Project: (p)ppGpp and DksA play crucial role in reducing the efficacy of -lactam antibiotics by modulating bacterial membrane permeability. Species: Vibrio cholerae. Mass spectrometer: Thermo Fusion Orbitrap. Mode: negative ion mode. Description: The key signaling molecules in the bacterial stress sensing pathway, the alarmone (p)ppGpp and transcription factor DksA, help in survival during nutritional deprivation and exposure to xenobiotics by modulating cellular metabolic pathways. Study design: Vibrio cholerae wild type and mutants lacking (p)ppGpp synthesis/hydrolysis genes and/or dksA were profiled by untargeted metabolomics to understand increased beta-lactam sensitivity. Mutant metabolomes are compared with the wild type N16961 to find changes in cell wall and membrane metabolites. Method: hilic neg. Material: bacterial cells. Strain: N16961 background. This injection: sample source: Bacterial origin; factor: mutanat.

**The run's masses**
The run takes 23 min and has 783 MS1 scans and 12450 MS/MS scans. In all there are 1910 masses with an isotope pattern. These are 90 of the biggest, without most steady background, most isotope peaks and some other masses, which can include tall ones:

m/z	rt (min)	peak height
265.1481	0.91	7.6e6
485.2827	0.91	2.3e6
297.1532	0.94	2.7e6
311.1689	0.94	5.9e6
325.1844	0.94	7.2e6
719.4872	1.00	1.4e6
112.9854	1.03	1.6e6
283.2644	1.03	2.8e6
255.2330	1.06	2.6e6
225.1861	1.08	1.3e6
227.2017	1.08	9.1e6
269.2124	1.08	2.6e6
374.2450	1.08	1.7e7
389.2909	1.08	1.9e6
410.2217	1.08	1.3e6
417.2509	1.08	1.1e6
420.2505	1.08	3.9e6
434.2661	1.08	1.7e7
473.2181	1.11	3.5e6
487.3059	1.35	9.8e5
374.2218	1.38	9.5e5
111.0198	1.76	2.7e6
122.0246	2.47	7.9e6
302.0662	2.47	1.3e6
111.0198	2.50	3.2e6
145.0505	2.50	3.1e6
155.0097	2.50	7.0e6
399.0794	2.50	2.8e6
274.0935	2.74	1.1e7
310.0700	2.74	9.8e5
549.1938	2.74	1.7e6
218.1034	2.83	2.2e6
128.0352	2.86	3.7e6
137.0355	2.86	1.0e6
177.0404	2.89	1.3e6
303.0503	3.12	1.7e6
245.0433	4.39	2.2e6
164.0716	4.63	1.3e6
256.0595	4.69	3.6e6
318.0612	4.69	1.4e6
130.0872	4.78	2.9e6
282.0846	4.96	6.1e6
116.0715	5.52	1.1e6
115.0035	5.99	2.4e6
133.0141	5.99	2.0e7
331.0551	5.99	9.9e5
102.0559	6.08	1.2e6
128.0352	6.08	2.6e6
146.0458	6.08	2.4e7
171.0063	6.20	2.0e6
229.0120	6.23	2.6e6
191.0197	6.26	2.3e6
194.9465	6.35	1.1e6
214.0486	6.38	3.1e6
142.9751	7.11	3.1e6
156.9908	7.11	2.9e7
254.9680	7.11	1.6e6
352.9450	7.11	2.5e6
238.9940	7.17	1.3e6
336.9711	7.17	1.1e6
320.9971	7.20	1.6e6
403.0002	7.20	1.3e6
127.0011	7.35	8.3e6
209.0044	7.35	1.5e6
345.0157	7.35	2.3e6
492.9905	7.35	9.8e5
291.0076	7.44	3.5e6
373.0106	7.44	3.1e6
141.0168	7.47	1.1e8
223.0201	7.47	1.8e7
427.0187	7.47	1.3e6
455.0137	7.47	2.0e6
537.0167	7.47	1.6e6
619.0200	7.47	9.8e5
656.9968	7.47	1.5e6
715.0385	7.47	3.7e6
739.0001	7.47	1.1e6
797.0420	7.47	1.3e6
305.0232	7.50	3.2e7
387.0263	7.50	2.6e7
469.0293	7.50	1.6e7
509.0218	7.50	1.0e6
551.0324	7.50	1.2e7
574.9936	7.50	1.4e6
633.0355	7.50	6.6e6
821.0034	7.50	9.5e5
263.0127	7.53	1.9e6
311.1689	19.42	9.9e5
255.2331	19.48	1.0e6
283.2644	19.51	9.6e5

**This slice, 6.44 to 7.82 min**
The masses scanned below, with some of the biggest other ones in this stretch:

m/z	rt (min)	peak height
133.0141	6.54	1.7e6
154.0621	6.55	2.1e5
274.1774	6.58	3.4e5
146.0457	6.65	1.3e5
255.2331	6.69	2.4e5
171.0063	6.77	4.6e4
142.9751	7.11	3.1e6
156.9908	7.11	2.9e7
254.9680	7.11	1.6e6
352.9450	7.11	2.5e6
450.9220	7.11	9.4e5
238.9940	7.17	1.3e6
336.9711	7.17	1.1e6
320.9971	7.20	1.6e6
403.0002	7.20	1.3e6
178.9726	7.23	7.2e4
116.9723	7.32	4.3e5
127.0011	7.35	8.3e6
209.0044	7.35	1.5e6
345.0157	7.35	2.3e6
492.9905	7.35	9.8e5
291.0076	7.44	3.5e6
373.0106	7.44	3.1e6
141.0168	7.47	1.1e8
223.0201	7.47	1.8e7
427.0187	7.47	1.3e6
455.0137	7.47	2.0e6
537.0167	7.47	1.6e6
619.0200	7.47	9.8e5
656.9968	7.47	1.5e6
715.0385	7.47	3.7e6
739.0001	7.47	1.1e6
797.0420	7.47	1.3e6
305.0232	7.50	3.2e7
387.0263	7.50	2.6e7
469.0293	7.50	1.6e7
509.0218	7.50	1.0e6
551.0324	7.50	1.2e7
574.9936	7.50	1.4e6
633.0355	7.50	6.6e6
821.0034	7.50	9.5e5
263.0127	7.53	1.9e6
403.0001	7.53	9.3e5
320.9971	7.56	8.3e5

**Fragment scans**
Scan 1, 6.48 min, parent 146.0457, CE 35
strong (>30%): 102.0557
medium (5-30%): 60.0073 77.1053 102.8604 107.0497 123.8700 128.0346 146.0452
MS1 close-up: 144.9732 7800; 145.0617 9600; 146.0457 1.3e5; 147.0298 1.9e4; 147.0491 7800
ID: Composition C5H8NO4-; not identified further. (p = 1.00).
Annotated peaks: 102.0557 C4H8NO2- (CO2 lost); 128.0346 C5H6NO3- (H2O lost); 146.0452 C5H8NO4- precursor

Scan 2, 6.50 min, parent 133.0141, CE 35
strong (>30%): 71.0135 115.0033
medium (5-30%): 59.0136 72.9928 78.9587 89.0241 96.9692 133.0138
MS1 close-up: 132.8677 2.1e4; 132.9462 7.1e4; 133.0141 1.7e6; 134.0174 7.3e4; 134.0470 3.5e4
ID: Composition C4H5O5-; not identified further. (p = 1.00).
Annotated peaks: 59.0136 C2H3O2- (C2H2O3 lost); 71.0135 C3H3O2- (CH2O3 lost); 72.9928 C2HO3- (C2H4O2 lost); 89.0241 C3H5O3- (CO2 lost); 115.0033 C4H3O4- (H2O lost); 133.0138 C4H5O5- precursor

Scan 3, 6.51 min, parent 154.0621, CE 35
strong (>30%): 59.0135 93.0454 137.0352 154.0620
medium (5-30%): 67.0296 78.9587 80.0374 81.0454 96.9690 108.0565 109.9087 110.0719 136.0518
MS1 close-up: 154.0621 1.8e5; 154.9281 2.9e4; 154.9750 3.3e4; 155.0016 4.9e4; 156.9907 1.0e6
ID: Formula C6H9N3O2, ion [M-H]-. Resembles histidine (NC(Cc1cnc[nH]1)C(=O)O) but not peak for peak; possibly an isomer.
Annotated peaks: 67.0296 C3H3N2- (C3H5NO2 lost); 80.0374 C4H4N2-•; 81.0454 C4H5N2- (C2H3NO2 lost); 93.0454 C5H5N2- (CH3NO2 lost); 108.0565 C5H6N3- (CH2O2 lost); 110.0719 C5H8N3- (CO2 lost); 136.0518 C6H6N3O- (H2O lost); 137.0352 C6H5N2O2- (NH3 lost); 154.0620 C6H8N3O2- precursor

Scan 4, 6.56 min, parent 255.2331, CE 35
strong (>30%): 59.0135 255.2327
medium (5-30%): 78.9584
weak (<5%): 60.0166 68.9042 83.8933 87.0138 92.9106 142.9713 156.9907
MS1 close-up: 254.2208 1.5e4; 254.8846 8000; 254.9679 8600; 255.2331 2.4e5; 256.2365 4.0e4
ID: C16H31O2-; most likely C16H32O2 as [M-H]-. No structure assigned. (p = 0.94).
Annotated peaks: 59.0135 C2H3O2-; 255.2327 C16H31O2- precursor
Chance of each structure for C16H32O2 [M-H]-: Palmitic acid, CCCCCCCCCCCCCCCC(=O)O (0.45); Tetradecyl acetate, CCCCCCCCCCCCCCOC(C)=O (0.05); 3,13-dimethyltetradecanoic acid, CC(C)CCCCCCCCCC(C)CC(=O)O (0.04); none of these (0.46)

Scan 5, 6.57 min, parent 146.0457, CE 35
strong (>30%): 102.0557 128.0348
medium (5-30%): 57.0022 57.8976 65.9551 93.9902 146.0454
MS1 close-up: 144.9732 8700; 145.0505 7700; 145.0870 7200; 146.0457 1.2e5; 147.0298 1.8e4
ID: Composition C5H8NO4-; not identified further. (p = 0.99).
Annotated peaks: 102.0557 C4H8NO2- (CO2 lost); 128.0348 C5H6NO3- (H2O lost); 146.0454 C5H8NO4- precursor

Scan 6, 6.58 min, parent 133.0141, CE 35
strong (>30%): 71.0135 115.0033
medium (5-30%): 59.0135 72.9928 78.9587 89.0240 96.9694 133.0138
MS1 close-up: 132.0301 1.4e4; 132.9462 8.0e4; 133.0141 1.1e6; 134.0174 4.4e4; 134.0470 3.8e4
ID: Composition C4H5O5-; not identified further. (p = 1.00).
Annotated peaks: 59.0135 C2H3O2- (C2H2O3 lost); 71.0135 C3H3O2- (CH2O3 lost); 72.9928 C2HO3- (C2H4O2 lost); 89.0240 C3H5O3- (CO2 lost); 115.0033 C4H3O4- (H2O lost); 133.0138 C4H5O5- precursor

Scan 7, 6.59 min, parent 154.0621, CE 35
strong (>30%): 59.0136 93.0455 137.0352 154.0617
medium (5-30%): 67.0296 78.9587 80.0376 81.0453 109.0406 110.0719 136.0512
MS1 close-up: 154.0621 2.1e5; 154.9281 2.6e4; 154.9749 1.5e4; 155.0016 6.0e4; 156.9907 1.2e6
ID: C6H9N3O2, [M-H]-: histidine or an isomer (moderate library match). NC(Cc1cnc[nH]1)C(=O)O.
Annotated peaks: 67.0296 C3H3N2- (C3H5NO2 lost); 80.0376 C4H4N2-•; 81.0453 C4H5N2- (C2H3NO2 lost); 93.0455 C5H5N2- (CH3NO2 lost); 109.0406 C5H5N2O- (CH3NO lost); 110.0719 C5H8N3- (CO2 lost); 136.0512 C6H6N3O- (H2O lost); 137.0352 C6H5N2O2- (NH3 lost); 154.0617 C6H8N3O2- precursor

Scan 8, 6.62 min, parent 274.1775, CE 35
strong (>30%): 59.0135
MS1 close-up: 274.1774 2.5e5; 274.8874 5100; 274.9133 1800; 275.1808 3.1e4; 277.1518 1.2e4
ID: Composition C12H24N3O4-; not identified further. (p = 0.96).
Annotated peaks: 59.0135 C2H3O2-

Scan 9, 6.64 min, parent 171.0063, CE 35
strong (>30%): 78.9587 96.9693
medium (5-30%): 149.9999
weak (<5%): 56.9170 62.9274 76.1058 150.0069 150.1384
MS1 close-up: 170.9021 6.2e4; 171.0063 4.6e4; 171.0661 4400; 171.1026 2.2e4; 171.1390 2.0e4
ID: Composition C3H8O6P-; not identified further. (p = 1.00).
Annotated peaks: 78.9587 O3P- (C3H8O3 lost); 96.9693 H2O4P- (C3H6O2 lost)

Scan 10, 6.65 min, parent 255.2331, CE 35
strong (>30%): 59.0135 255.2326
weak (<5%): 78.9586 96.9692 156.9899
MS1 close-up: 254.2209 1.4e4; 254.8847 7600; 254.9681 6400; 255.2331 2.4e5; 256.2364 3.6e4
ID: C16H31O2-; most likely C16H32O2 as [M-H]-. No structure assigned. (p = 0.96).
Annotated peaks: 59.0135 C2H3O2-; 255.2326 C16H31O2- precursor
Chance of each structure for C16H32O2 [M-H]-: Palmitic acid, CCCCCCCCCCCCCCCC(=O)O (0.45); Tetradecyl acetate, CCCCCCCCCCCCCCOC(C)=O (0.05); 3,13-dimethyltetradecanoic acid, CC(C)CCCCCCCCCC(C)CC(=O)O (0.04); none of these (0.46)

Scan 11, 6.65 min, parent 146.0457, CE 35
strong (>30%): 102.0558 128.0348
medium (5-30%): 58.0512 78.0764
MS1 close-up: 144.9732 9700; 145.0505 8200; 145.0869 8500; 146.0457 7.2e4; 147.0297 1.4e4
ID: Composition C5H8NO4-; not identified further. (p = 1.00).
Annotated peaks: 102.0558 C4H8NO2- (CO2 lost); 128.0348 C5H6NO3- (H2O lost)

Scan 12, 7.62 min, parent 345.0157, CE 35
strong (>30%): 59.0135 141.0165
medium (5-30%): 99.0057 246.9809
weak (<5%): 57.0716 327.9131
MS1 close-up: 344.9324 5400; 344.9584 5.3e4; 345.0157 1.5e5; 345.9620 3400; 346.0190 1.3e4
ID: Probably not a sample metabolite as such: salt cluster ion, C8H13O9Na4-. (p = 0.91)

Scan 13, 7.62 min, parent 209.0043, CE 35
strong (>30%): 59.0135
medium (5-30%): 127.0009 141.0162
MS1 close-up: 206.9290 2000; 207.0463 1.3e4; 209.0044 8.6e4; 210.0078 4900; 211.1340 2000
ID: Probably not a sample metabolite as such: salt cluster ion, C5H7O6Na2-. (p = 0.97)

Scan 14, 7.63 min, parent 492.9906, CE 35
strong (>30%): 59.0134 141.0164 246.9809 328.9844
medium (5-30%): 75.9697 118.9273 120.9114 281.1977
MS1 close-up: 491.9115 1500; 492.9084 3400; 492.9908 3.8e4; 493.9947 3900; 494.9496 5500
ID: Reads as inorganic or metal-containing ion. (p = 0.80)

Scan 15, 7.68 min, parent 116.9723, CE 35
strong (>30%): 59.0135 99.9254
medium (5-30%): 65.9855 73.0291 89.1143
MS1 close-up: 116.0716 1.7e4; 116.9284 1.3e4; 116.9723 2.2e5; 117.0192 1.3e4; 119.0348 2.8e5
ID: No formula scored well. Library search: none.

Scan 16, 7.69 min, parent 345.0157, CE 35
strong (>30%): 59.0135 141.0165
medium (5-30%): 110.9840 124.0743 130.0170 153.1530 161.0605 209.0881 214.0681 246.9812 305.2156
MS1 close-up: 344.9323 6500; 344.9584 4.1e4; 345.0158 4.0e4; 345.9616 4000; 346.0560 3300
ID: Probably not a sample metabolite as such: salt cluster ion, C8H13O9Na4-. (p = 0.91) The spectrum may be mixed.

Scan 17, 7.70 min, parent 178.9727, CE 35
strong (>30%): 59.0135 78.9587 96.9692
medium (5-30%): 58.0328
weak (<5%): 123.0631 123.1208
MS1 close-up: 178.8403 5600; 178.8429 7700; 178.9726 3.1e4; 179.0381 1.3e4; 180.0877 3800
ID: Probably not a sample metabolite as such: salt cluster ion, C2H5O6PNa-. (p = 0.96)

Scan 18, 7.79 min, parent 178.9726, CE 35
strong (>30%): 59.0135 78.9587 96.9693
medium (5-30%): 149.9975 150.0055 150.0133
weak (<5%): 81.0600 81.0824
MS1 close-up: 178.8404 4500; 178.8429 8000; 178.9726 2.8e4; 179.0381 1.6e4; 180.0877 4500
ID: Probably not a sample metabolite as such: salt cluster ion, C2H5O6PNa-. (p = 0.96) The spectrum may be mixed.

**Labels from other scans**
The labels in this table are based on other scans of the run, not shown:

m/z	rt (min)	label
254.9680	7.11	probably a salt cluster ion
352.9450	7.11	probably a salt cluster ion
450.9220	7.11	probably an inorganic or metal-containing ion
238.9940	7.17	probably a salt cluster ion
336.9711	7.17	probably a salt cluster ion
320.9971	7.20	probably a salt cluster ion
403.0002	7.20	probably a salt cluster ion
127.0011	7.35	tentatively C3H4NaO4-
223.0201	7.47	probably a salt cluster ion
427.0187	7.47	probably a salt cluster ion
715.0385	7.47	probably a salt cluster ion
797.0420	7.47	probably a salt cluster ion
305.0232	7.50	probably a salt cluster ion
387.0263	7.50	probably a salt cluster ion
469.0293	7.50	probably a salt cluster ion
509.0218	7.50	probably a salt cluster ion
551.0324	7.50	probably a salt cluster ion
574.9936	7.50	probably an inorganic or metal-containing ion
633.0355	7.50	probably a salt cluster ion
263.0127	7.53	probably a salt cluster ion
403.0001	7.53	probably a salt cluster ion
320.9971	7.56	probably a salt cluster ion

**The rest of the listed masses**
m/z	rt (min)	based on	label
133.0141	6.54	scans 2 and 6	C4H5O5-
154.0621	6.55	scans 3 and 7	tentatively histidine or an isomer, C6H9N3O2 [M-H]-
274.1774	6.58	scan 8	C12H24N3O4-
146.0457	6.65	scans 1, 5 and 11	C5H8NO4-
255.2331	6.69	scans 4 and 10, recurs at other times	probably C16H32O2 [M-H]- (perhaps background, or a peak's tail)
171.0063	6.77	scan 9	C3H8O6P-
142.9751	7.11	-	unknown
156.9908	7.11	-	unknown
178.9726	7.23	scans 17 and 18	probably a salt cluster ion
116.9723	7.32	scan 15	unknown
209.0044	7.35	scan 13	probably a salt cluster ion
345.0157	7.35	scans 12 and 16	probably a salt cluster ion
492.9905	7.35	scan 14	probably an inorganic or metal-containing ion
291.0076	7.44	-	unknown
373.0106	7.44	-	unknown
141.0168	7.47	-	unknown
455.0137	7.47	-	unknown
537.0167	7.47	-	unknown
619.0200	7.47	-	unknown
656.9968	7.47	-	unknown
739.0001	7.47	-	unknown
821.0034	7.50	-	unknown